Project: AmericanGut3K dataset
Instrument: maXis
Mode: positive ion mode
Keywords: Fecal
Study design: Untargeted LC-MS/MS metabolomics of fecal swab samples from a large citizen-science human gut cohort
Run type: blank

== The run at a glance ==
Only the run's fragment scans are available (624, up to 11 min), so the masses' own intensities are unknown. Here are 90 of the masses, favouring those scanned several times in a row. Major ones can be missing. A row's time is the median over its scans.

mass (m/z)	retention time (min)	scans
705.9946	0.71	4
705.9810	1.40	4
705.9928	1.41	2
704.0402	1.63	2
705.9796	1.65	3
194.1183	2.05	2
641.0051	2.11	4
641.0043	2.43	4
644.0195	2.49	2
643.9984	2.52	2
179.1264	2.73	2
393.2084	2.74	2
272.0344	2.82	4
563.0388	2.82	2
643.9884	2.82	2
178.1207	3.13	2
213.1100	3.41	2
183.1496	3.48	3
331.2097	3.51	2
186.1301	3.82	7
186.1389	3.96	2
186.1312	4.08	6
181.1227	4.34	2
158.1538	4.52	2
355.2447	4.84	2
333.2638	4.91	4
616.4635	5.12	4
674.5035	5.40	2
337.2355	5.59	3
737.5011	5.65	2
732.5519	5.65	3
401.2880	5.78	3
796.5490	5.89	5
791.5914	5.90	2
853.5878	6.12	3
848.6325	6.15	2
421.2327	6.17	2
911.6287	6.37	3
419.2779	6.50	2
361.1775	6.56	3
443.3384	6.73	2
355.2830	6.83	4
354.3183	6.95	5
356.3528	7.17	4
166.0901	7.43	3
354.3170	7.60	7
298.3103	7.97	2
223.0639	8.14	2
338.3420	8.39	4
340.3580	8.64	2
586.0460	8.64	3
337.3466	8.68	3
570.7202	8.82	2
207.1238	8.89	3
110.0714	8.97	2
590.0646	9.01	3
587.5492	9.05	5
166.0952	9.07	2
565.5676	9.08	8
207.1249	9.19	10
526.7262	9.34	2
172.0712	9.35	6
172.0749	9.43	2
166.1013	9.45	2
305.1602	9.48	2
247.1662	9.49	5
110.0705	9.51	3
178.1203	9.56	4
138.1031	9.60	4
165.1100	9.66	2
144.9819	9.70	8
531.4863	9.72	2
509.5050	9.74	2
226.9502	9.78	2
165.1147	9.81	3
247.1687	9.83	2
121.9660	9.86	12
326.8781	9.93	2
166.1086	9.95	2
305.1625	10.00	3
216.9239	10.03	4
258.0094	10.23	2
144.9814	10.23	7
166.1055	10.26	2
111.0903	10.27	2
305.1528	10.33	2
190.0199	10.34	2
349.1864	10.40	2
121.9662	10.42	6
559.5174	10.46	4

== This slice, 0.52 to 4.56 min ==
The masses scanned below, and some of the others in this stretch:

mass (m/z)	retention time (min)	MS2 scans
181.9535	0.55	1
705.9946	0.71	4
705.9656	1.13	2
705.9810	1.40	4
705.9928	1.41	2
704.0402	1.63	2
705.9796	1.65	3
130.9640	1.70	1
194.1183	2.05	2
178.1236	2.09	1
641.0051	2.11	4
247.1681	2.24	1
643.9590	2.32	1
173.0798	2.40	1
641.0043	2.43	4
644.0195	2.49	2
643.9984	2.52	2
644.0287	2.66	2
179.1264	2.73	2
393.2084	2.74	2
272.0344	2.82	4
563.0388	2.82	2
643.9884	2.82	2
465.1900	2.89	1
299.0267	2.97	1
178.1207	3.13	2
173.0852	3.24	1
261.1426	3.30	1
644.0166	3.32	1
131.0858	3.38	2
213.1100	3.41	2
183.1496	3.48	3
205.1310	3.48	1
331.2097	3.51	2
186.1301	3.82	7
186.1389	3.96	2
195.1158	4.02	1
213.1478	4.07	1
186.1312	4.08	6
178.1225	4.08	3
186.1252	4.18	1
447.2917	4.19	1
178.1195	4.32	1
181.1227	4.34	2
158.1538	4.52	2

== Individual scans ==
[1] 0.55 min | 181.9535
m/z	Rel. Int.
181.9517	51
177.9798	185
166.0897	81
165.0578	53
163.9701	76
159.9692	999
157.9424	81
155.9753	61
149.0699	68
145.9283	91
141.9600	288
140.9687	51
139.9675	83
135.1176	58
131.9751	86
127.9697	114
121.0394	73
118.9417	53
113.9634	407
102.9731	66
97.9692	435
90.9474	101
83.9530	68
Reads as inorganic or metal-containing ion. (p = 0.80)

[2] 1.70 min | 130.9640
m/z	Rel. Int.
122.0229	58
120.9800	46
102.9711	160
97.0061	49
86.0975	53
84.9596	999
Reads as inorganic or metal-containing ion. (p = 0.80)

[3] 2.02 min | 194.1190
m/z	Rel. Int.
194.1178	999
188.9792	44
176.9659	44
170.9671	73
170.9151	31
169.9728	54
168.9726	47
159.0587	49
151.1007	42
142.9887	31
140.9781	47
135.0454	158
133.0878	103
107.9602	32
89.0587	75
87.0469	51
Precursor loses C3H9N to 135.0454. By mass alone: 89.0587 C4H9O2+. Possible markers: 89.0587 (polyethylene glycol unit). No formula scored well. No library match.

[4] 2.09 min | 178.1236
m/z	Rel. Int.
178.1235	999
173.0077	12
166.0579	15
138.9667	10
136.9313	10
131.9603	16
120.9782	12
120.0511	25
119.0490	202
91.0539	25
The ion is C11H16NO+. This scan alone may not settle the call. (p = 0.93).
Structure candidates for C11H16NO [M]+, most likely first: (2-formylphenyl)methyl-trimethylazanium, C[N+](C)(C)Cc1ccccc1C=O 0.07; trimethyl-(4-methylbenzoyl)azanium, Cc1ccc(C(=O)[N+](C)(C)C)cc1 0.05; trimethyl(phenacyl)azanium, C[N+](C)(C)CC(=O)c1ccccc1 0.04; not listed 0.84
Fragment ions: 91.0539 C7H7+ (loss of C4H9NO); 119.0490 C8H7O+ (loss of C3H9N); 178.1235 C11H16NO+ (precursor)

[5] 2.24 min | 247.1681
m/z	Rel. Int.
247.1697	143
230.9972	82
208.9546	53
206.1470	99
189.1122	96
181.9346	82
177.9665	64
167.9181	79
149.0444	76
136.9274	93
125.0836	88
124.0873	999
Tentative composition C12H19N6+. The call may need more than this one scan. (p = 0.67).
Fragment ions: 124.0873 C6H10N3+; 189.1122 C10H13N4+ (loss of C2H6N2)

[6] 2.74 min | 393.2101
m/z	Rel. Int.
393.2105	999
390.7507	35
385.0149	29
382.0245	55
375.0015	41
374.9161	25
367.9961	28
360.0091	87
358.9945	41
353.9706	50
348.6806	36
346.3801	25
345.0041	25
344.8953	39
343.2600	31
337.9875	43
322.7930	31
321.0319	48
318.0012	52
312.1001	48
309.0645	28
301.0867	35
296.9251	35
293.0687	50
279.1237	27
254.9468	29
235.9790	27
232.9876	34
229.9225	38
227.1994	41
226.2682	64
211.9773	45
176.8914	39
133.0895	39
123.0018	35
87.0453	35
The ion is C16H34NaO9+. Another ion of the same compound would help confirm this.

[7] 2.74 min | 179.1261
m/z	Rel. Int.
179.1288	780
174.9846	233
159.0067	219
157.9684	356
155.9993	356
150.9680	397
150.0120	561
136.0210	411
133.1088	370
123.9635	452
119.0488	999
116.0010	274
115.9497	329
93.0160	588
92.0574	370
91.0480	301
Tentative composition C11H16NO+. The selected precursor is its M+1 isotope peak.

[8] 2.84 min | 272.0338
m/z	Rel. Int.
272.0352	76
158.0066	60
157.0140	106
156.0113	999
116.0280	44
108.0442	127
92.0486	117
Formula candidates: C9H10N3O5S+ 0.83. If right, neutral C9H9N3O5S, [M+H]+. Under C9H10N3O5S+: peaks explained: 156.0113 C6H6NO2S+, 116.0280 C3H6N3S+, 108.0442 C6H6NO+, 92.0486 C6H6N+. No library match.

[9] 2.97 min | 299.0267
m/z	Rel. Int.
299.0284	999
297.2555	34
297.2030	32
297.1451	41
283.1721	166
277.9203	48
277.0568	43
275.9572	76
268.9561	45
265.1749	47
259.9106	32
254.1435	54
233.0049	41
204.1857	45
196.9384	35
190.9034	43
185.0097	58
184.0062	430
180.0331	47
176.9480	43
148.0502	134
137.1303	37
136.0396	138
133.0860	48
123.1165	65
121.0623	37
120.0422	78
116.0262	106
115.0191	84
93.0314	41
No formula scored well. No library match.

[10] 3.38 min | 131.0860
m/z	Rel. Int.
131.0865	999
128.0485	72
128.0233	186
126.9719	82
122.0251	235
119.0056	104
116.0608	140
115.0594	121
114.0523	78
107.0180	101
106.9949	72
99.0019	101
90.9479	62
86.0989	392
The ion is C10H11+. This scan alone may not settle the call.

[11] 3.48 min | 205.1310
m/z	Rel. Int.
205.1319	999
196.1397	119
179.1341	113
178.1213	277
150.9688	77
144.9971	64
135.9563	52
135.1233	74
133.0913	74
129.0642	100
The ion is C10H18N2NaO+. This scan alone may not settle the call.

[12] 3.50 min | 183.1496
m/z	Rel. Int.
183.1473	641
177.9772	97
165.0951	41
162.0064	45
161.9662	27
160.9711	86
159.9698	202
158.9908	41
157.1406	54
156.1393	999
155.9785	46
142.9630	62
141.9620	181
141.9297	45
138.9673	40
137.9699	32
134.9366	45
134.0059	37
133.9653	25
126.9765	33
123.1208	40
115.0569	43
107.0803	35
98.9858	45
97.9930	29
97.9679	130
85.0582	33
The ion is C10H19N2O+. This scan alone may not settle the call.

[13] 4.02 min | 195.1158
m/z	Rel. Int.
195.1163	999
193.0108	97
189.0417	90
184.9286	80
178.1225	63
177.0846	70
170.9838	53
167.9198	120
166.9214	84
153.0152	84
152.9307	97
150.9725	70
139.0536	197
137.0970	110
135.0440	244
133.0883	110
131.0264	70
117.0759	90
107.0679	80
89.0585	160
Precursor loses C4H8 to 139.0536. By mass alone: 89.0585 C4H9O2+. Possible markers: 89.0585 (polyethylene glycol unit). No formula scored well. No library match.

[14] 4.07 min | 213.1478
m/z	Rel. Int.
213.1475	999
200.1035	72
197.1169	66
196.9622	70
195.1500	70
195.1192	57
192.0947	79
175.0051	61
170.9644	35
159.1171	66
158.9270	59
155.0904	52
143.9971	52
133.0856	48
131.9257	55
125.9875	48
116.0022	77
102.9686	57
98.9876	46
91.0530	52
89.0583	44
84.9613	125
Tentative composition C12H21O3+. This scan alone may not settle the call.

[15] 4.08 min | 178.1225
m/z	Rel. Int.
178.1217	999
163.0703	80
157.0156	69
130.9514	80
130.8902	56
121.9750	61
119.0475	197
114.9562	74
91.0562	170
The ion is C11H16NO+.

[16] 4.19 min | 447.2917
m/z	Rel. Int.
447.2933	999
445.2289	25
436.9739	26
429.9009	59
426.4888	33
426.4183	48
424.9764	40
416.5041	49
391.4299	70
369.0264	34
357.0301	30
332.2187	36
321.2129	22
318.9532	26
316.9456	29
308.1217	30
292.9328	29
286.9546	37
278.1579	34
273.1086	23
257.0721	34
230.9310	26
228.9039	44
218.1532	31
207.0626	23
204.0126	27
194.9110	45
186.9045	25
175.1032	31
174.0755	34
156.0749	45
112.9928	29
Tentative composition C21H44NaO8+. Another ion of the same compound would help confirm this.

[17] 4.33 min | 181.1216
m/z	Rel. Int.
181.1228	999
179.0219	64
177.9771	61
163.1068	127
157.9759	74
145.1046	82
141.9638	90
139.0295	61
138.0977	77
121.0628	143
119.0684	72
The ion is C11H17O2+. This scan alone may not settle the call.

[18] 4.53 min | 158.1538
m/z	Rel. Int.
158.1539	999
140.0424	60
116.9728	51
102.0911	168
Likely formula C9H19NO ([M+H]+, ion C9H20NO+). (p = 0.90).
Fragment ions: 102.0911 C5H12NO+ (loss of C4H8); 158.1539 C9H20NO+ (precursor)

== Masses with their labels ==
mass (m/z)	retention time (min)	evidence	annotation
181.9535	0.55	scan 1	probably an inorganic or metal-containing ion
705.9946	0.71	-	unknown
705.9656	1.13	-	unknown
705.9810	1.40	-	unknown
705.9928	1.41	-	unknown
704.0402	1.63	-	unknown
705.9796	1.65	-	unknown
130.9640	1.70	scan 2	probably an inorganic or metal-containing ion
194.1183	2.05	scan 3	unknown
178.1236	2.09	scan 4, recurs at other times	probably C11H16NO+ (perhaps background, or a peak's tail)
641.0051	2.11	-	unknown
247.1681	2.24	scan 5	tentatively C12H19N6+
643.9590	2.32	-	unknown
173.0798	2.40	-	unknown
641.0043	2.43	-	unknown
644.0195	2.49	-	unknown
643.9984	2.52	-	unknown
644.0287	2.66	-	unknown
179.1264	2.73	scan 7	perhaps an isotope peak of C11H16NO+
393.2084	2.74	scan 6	probably C16H34NaO9+
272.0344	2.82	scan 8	unknown
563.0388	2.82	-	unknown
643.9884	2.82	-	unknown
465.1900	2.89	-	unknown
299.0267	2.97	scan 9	unknown
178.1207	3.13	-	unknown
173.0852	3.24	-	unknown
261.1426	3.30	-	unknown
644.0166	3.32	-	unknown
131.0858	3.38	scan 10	probably C10H11+
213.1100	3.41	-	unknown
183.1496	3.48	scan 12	probably C10H19N2O+
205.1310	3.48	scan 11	probably C10H18N2NaO+
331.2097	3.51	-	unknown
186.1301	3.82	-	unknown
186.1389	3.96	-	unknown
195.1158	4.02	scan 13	unknown
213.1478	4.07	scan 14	tentatively C12H21O3+
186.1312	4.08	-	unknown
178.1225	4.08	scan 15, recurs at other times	probably C11H16NO+ (perhaps background, or a peak's tail)
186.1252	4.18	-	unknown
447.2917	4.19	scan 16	tentatively C21H44NaO8+
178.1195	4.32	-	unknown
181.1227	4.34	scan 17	probably C11H17O2+
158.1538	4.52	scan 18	probably C9H19NO [M+H]+